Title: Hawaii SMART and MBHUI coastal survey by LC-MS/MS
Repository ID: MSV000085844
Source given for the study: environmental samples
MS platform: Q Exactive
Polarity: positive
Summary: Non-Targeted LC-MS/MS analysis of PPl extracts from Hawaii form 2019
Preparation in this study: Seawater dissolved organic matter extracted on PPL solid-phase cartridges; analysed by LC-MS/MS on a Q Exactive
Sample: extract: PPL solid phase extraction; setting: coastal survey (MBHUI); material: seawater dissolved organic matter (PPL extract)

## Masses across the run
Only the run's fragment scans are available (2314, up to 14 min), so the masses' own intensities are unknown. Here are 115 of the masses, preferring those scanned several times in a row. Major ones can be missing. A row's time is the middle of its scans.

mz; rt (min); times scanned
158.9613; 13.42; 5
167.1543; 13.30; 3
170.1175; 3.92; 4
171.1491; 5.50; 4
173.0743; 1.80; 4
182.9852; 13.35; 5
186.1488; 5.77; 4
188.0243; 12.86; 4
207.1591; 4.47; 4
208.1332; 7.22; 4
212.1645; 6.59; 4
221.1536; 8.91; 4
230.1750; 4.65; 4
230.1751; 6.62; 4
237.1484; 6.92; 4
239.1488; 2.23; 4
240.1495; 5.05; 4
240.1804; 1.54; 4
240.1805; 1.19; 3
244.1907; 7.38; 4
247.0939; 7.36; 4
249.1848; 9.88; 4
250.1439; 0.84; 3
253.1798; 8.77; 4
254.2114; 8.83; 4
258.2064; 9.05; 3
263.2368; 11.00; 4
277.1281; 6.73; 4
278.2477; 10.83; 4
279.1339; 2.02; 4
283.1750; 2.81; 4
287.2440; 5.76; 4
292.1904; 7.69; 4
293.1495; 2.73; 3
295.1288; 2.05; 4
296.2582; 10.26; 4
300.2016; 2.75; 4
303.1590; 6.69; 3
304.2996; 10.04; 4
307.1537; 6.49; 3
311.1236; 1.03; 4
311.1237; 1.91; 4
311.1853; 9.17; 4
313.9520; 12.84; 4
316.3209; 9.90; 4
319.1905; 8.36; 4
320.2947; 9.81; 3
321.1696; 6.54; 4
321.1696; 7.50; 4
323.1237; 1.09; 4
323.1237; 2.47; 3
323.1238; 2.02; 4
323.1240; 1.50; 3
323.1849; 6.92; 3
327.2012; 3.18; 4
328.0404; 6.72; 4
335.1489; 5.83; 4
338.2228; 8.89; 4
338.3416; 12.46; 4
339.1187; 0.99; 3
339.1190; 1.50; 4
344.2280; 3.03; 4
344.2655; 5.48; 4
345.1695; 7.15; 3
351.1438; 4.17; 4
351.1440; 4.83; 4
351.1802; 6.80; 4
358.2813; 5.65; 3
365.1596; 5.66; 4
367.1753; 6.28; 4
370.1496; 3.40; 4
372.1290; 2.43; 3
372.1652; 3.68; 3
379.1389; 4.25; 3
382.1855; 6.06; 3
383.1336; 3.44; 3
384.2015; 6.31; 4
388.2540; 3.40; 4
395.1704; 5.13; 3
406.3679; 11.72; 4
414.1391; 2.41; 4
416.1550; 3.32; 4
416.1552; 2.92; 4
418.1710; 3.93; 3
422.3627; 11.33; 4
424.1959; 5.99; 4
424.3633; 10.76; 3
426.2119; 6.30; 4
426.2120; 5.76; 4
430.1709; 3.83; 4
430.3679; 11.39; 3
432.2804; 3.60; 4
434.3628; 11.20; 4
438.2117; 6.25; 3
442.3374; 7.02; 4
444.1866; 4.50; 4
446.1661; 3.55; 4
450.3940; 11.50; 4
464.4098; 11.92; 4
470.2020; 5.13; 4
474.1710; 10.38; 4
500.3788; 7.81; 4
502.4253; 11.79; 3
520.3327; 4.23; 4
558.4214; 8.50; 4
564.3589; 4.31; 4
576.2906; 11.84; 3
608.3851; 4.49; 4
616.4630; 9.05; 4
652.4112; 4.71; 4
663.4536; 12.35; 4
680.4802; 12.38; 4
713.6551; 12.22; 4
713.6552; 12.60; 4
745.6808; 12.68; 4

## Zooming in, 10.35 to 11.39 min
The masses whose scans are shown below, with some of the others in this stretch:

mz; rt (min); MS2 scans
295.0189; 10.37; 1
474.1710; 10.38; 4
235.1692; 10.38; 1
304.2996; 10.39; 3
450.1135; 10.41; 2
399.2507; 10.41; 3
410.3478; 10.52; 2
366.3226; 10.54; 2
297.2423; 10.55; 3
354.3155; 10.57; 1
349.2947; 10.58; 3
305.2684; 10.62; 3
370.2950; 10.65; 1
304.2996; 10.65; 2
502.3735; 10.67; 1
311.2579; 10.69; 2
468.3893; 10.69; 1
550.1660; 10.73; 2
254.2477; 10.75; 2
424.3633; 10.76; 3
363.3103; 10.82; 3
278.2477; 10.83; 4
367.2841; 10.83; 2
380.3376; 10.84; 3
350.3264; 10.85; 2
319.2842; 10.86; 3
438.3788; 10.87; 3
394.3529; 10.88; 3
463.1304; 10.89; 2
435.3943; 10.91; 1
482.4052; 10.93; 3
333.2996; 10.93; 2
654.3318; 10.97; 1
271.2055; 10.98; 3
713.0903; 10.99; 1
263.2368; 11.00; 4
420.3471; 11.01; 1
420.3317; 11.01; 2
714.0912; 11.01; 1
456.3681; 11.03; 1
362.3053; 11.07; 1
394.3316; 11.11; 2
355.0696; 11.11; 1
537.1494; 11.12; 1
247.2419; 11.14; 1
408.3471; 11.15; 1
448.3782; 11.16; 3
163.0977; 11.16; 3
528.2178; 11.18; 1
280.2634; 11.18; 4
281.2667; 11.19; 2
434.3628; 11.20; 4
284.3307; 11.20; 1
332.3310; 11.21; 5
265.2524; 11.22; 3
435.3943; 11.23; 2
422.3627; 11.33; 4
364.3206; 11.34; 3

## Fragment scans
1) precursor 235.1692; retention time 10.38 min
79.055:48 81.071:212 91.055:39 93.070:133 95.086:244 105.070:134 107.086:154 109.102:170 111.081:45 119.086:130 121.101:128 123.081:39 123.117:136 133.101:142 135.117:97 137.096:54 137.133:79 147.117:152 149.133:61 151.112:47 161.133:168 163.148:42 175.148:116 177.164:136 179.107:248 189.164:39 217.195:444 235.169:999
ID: Likely formula C15H22O2 ([M+H]+, ion C15H23O2+). (p = 0.79).
Peak formulas, by exact mass: 79.055 C6H7+; 81.071 C6H9+; 91.055 C7H7+; 93.070 C7H9+; 95.086 C7H11+; 105.070 C8H9+; 107.086 C8H11+; 109.102 C8H13+; 111.081 C7H11O+; 119.086 C9H11+; 121.101 C9H13+; 123.081 C8H11O+; 123.117 C9H15+; 133.101 C10H13+; 135.117 C10H15+; 137.096 C9H13O+; 137.133 C10H17+; 147.117 C11H15+; 149.133 C11H17+; 151.112 C10H15O+; 161.133 C12H17+; 163.148 C12H19+; 175.148 C13H19+; 177.164 C13H21+; 179.107 C11H15O2+; 189.164 C14H21+; 235.169 precursor

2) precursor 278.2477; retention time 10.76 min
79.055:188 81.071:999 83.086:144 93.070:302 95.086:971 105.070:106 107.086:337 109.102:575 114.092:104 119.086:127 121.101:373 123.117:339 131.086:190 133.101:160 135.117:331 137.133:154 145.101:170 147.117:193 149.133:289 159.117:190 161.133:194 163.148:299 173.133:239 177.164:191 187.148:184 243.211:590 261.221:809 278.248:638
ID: Probably FA 18:3 amide, C18H31NO, as [M+H]+. (p = 0.76).
Peak formulas, by exact mass: 79.055 C6H7+; 81.071 C6H9+; 83.086 C6H11+; 93.070 C7H9+; 95.086 C7H11+; 105.070 C8H9+; 107.086 C8H11+; 109.102 C8H13+; 114.092 C6H12NO+; 119.086 C9H11+; 121.101 C9H13+; 123.117 C9H15+; 131.086 C10H11+; 133.101 C10H13+; 135.117 C10H15+; 137.133 C10H17+; 145.101 C11H13+; 147.117 C11H15+; 149.133 C11H17+; 161.133 C12H17+; 163.148 C12H19+; 177.164 C13H21+; 243.211 C18H27+; 261.221 C18H29O+; 278.248 precursor

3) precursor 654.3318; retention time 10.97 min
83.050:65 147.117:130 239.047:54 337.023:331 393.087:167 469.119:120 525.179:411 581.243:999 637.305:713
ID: Ion formula probably C33H54NO8P2+.

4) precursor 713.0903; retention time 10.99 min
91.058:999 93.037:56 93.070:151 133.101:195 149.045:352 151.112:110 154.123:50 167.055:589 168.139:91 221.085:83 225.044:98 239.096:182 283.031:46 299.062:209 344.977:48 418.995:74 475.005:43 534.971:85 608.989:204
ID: Likely siloxane background ion. (p = 0.95)

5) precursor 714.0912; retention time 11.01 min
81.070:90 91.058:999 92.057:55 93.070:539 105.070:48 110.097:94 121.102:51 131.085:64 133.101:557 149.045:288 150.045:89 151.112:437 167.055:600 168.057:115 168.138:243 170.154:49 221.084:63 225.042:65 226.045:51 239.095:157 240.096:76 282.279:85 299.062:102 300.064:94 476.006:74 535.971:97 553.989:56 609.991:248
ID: Small ions: 149.045 C5H9O5+, 133.101 C10H13+, 121.102 C9H13+, 110.097 C7H12N+, 93.070 C7H9+, 81.070 C6H9+.

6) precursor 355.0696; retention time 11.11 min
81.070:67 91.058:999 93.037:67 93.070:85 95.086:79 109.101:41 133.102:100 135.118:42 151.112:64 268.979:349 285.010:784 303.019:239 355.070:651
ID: Small ions: 151.112 C10H15O+, 133.102 C10H13+, 95.086 C7H11+, 93.070 C7H9+, 81.070 C6H9+.

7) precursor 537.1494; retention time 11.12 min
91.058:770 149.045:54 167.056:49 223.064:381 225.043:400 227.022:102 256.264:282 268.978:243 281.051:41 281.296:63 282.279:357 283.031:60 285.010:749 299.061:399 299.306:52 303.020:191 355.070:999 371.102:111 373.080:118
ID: Likely siloxane background ion. (p = 0.95)

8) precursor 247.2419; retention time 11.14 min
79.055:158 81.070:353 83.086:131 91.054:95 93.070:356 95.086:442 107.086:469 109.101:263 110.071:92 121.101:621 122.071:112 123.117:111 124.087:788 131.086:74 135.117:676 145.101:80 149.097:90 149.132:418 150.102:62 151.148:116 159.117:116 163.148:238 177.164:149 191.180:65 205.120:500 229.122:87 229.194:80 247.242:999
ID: Composition C18H31+; not identified further. Possibly formed in the source. (p = 1.00).
Peak formulas, by exact mass: 79.055 C6H7+; 81.070 C6H9+; 83.086 C6H11+; 91.054 C7H7+; 93.070 C7H9+; 95.086 C7H11+; 107.086 C8H11+; 109.101 C8H13+; 121.101 C9H13+; 123.117 C9H15+; 135.117 C10H15+; 149.132 C11H17+; 151.148 C11H19+; 163.148 C12H19+; 177.164 C13H21+; 191.180 C14H23+; 247.242 precursor

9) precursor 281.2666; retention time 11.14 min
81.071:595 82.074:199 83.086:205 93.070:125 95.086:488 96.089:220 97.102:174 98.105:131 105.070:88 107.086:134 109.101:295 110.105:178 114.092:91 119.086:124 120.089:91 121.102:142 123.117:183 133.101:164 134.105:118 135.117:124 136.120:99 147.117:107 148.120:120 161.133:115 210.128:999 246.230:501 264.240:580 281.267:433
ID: Composition C18H34NO+; not identified further. What was isolated is the M+1 isotope of that ion.

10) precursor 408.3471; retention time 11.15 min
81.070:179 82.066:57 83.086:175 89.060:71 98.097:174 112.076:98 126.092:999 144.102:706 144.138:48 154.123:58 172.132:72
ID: Likely formula C25H45NO3 ([M+H]+, ion C25H46NO3+). (p = 0.78).
Peak formulas, by exact mass: 81.070 C6H9+; 82.066 C5H8N+; 83.086 C6H11+; 98.097 C6H12N+; 112.076 C6H10NO+; 126.092 C7H12NO+; 144.102 C7H14NO2+; 144.138 C8H18NO+; 154.123 C9H16NO+

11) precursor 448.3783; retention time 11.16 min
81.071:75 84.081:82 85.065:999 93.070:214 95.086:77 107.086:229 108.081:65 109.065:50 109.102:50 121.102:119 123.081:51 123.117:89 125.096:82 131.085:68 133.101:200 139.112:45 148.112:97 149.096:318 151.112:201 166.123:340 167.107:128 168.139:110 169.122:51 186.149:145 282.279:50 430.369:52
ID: Composition C28H50NO3+; not identified further. (p = 0.99).
Peak formulas, by exact mass: 81.071 C6H9+; 84.081 C5H10N+; 85.065 C5H9O+; 93.070 C7H9+; 95.086 C7H11+; 107.086 C8H11+; 108.081 C7H10N+; 109.065 C7H9O+; 109.102 C8H13+; 121.102 C9H13+; 123.081 C8H11O+; 123.117 C9H15+; 125.096 C8H13O+; 131.085 C10H11+; 133.101 C10H13+; 139.112 C9H15O+; 148.112 C10H14N+; 149.096 C10H13O+; 151.112 C10H15O+; 166.123 C10H16NO+; 167.107 C10H15O2+; 168.139 C10H18NO+; 169.122 C10H17O2+; 186.149 C10H20NO2+; 282.279 C18H36NO+; 430.369 C28H48NO2+

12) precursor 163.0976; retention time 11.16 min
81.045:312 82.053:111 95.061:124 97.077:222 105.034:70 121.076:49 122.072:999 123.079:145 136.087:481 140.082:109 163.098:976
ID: Composition C8H11N4+; not identified further. (p = 1.00).
Peak formulas, by exact mass: 81.045 C4H5N2+; 95.061 C5H7N2+; 97.077 C5H9N2+; 121.076 C7H9N2+; 122.072 C6H8N3+; 123.079 C6H9N3+•; 136.087 C7H10N3+; 163.098 precursor

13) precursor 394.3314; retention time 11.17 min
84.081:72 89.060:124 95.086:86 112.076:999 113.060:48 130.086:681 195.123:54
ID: Level 3: related to FA 18:1 amide of gamma-aminobutyric acid, with +C2H2 (+26.0157 Da). (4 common, 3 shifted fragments) So [M+H]+ of C24H43NO3. The link is tentative.
Peak formulas, by exact mass: 95.086 C7H11+; 112.076 C6H10NO+; 113.060 C6H9O2+; 130.086 C6H12NO2+

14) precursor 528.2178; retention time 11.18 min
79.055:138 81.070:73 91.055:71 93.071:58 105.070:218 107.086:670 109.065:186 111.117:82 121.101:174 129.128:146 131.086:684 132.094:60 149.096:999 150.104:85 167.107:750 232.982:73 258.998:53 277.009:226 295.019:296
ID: Small ions: 149.096 C10H13O+, 131.086 C10H11+, 129.128 C8H17O+, 121.101 C9H13+, 111.117 C8H15+, 109.065 C7H9O+, 107.086 C8H11+, 105.070 C8H9+, 93.071 C7H9+, 91.055 C7H7+, 81.070 C6H9+, 79.055 C6H7+.

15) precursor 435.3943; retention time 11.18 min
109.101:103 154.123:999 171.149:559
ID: Composition C27H51N2O2+; not identified further. (p = 1.00).
Peak formulas, by exact mass: 109.101 C8H13+; 154.123 C9H16NO+; 171.149 C9H19N2O+

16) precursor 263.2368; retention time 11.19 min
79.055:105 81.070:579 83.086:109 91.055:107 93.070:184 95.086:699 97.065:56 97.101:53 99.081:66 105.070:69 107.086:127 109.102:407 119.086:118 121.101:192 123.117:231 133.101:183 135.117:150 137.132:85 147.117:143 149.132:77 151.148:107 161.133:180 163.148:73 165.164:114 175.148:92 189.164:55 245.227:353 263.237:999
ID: Composition C18H31O+; not identified further. (p = 1.00). Likely class: Fatty Acyls.
Peak formulas, by exact mass: 79.055 C6H7+; 81.070 C6H9+; 83.086 C6H11+; 91.055 C7H7+; 93.070 C7H9+; 95.086 C7H11+; 97.065 C6H9O+; 97.101 C7H13+; 99.081 C6H11O+; 105.070 C8H9+; 107.086 C8H11+; 109.102 C8H13+; 119.086 C9H11+; 121.101 C9H13+; 123.117 C9H15+; 133.101 C10H13+; 135.117 C10H15+; 137.132 C10H17+; 147.117 C11H15+; 149.132 C11H17+; 151.148 C11H19+; 161.133 C12H17+; 163.148 C12H19+; 165.164 C12H21+; 175.148 C13H19+; 189.164 C14H21+; 245.227 C18H29+; 263.237 precursor

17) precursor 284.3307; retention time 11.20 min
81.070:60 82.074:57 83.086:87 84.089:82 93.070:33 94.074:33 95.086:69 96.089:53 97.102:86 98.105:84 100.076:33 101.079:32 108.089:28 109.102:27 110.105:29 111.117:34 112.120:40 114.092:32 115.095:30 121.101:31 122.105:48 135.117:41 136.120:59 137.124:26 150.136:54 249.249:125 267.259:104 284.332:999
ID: Small ions: 83.086 C6H11+, 81.070 C6H9+.

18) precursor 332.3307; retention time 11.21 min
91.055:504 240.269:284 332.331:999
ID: Benzyl-dimethyl-tetradecylammonium, CCCCCCCCCCCCCC[N+](C)(C)Cc1ccccc1 or a close isomer (C23H42N, [M]+). (p = 0.99).
Peak formulas, by exact mass: 91.055 C7H7+; 240.269 C16H34N+; 332.331 precursor

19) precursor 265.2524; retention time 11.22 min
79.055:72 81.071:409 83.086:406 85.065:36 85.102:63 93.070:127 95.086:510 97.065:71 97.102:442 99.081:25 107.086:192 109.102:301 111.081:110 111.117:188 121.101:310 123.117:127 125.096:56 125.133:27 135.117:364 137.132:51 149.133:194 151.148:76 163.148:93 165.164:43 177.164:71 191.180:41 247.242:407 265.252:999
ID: Composition C18H33O+; not identified further. (p = 1.00). Likely class: Fatty Acyls.
Peak formulas, by exact mass: 79.055 C6H7+; 81.071 C6H9+; 83.086 C6H11+; 85.065 C5H9O+; 85.102 C6H13+; 93.070 C7H9+; 95.086 C7H11+; 97.065 C6H9O+; 97.102 C7H13+; 99.081 C6H11O+; 107.086 C8H11+; 109.102 C8H13+; 111.081 C7H11O+; 111.117 C8H15+; 121.101 C9H13+; 123.117 C9H15+; 125.096 C8H13O+; 125.133 C9H17+; 135.117 C10H15+; 137.132 C10H17+; 149.133 C11H17+; 151.148 C11H19+; 163.148 C12H19+; 165.164 C12H21+; 177.164 C13H21+; 191.180 C14H23+; 247.242 C18H31+; 265.252 precursor

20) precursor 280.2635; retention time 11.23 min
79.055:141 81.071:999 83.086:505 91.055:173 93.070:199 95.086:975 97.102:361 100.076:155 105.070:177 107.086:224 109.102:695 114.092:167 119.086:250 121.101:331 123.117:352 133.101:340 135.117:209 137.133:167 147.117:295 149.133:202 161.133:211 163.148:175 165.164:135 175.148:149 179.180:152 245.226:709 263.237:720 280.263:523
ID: Composition C18H34NO+; not identified further. (p = 0.99). Likely class: Fatty Acyls.
Peak formulas, by exact mass: 79.055 C6H7+; 81.071 C6H9+; 83.086 C6H11+; 91.055 C7H7+; 93.070 C7H9+; 95.086 C7H11+; 97.102 C7H13+; 100.076 C5H10NO+; 105.070 C8H9+; 107.086 C8H11+; 109.102 C8H13+; 114.092 C6H12NO+; 119.086 C9H11+; 121.101 C9H13+; 123.117 C9H15+; 133.101 C10H13+; 135.117 C10H15+; 137.133 C10H17+; 147.117 C11H15+; 149.133 C11H17+; 163.148 C12H19+; 165.164 C12H21+; 179.180 C13H23+; 245.226 C18H29+; 263.237 C18H31O+; 280.263 precursor

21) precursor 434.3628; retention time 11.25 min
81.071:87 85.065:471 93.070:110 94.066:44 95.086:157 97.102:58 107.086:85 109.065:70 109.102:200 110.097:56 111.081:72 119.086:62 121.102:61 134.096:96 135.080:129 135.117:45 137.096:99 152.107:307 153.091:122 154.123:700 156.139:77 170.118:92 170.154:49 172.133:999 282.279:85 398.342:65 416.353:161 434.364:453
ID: Composition C27H48NO3+; not identified further. (p = 0.99).
Peak formulas, by exact mass: 81.071 C6H9+; 85.065 C5H9O+; 93.070 C7H9+; 94.066 C6H8N+; 95.086 C7H11+; 97.102 C7H13+; 107.086 C8H11+; 109.065 C7H9O+; 109.102 C8H13+; 110.097 C7H12N+; 111.081 C7H11O+; 119.086 C9H11+; 121.102 C9H13+; 134.096 C9H12N+; 135.080 C9H11O+; 135.117 C10H15+; 137.096 C9H13O+; 152.107 C9H14NO+; 153.091 C9H13O2+; 154.123 C9H16NO+; 156.139 C9H18NO+; 170.118 C9H16NO2+; 170.154 C10H20NO+; 172.133 C9H18NO2+; 282.279 C18H36NO+; 398.342 C27H44NO+; 416.353 C27H46NO2+; 434.364 precursor

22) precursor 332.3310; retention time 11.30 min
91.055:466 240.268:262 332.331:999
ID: Benzyl-dimethyl-tetradecylammonium, CCCCCCCCCCCCCC[N+](C)(C)Cc1ccccc1 or a close isomer (C23H42N, [M]+). (p = 0.99). Likely class: Benzene and substituted derivatives.
Peak formulas, by exact mass: 91.055 C7H7+; 240.268 C16H34N+; 332.331 precursor

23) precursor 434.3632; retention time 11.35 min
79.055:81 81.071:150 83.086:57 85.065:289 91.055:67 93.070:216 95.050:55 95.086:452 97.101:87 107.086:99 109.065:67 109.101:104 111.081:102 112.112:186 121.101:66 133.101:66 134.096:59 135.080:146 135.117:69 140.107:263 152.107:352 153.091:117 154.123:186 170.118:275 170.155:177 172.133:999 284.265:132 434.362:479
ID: Composition C27H48NO3+; not identified further. (p = 1.00).
Peak formulas, by exact mass: 79.055 C6H7+; 81.071 C6H9+; 83.086 C6H11+; 85.065 C5H9O+; 91.055 C7H7+; 93.070 C7H9+; 95.050 C6H7O+; 95.086 C7H11+; 97.101 C7H13+; 107.086 C8H11+; 109.065 C7H9O+; 109.101 C8H13+; 111.081 C7H11O+; 112.112 C7H14N+; 121.101 C9H13+; 133.101 C10H13+; 134.096 C9H12N+; 135.080 C9H11O+; 135.117 C10H15+; 140.107 C8H14NO+; 152.107 C9H14NO+; 153.091 C9H13O2+; 154.123 C9H16NO+; 170.118 C9H16NO2+; 170.155 C10H20NO+; 172.133 C9H18NO2+; 434.362 precursor

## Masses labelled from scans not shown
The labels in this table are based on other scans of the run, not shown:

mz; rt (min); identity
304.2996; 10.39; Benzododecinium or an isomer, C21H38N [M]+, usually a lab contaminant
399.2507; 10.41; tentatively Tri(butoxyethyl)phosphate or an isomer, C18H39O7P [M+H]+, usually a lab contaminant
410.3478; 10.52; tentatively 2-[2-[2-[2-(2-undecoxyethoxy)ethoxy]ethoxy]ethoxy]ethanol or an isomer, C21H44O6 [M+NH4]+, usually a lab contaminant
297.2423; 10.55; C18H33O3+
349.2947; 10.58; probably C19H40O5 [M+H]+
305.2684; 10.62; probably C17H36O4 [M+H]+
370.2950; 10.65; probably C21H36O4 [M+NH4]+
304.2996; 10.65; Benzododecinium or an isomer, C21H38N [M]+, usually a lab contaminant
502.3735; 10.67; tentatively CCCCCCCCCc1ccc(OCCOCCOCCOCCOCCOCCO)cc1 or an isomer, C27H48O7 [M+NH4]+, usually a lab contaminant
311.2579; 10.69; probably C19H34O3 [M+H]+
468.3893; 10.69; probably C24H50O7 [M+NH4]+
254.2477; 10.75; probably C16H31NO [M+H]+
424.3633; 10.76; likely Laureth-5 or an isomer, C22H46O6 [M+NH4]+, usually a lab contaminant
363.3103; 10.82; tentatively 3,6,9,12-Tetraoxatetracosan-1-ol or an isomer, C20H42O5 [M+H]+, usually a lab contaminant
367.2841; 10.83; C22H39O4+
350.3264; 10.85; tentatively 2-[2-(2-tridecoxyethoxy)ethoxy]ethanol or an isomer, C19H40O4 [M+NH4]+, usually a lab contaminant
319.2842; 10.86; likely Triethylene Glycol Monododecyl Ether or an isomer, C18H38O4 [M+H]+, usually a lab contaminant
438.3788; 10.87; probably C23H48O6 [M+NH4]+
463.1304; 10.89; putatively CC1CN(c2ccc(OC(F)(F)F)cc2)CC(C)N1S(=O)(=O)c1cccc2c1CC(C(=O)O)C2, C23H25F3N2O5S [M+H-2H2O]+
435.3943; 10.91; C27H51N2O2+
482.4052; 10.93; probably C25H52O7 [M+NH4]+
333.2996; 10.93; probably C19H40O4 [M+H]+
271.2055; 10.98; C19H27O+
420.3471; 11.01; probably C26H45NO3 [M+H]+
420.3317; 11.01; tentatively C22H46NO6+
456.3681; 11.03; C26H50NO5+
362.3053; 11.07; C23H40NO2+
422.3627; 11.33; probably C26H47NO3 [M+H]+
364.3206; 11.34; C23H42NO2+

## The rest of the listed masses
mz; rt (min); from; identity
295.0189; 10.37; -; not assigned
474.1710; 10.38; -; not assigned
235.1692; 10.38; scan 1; probably C15H22O2 [M+H]+
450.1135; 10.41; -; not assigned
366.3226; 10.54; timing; probably [M+NH4]+ of the molecule that gives 349.2947 (C19H40O5)
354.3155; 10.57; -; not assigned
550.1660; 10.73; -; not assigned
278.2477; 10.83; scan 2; likely FA 18:3 amide, C18H31NO [M+H]+
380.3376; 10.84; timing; probably [M+NH4]+ of the molecule that gives 363.3103 (tentatively 3,6,9,12-Tetraoxatetracosan-1-ol or an isomer), usually a lab contaminant
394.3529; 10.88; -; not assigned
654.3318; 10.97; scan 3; tentatively C33H54NO8P2+
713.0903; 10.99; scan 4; probably a siloxane background ion
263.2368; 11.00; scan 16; C18H31O+
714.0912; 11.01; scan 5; not assigned
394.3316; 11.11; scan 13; probably C24H43NO3 [M+H]+
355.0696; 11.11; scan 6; not assigned
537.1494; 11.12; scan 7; probably a siloxane background ion
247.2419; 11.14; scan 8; C18H31+
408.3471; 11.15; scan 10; probably C25H45NO3 [M+H]+
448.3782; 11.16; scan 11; C28H50NO3+
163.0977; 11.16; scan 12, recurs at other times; C8H11N4+ (perhaps background, or a peak's tail)
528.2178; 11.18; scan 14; not assigned
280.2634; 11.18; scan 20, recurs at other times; C18H34NO+ (perhaps background, or a peak's tail)
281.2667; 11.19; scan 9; perhaps an isotope peak of C18H34NO+
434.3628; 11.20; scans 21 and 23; C27H48NO3+
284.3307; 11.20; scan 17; not assigned
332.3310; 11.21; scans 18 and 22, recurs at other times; Benzyl-dimethyl-tetradecylammonium or an isomer, C23H42N [M]+, usually a lab contaminant (perhaps background, or a peak's tail)
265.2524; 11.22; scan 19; C18H33O+
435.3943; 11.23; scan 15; C27H51N2O2+

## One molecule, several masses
- At 10.58 min, 2 masses probably come from one molecule, C19H40O5: 349.2947 [M+H]+ and 366.3226 [M+NH4]+.
- At 10.82 min, 2 masses probably come from one molecule, tentatively 3,6,9,12-Tetraoxatetracosan-1-ol or an isomer (C20H42O5), usually a lab contaminant: 363.3103 [M+H]+ and 380.3376 [M+NH4]+.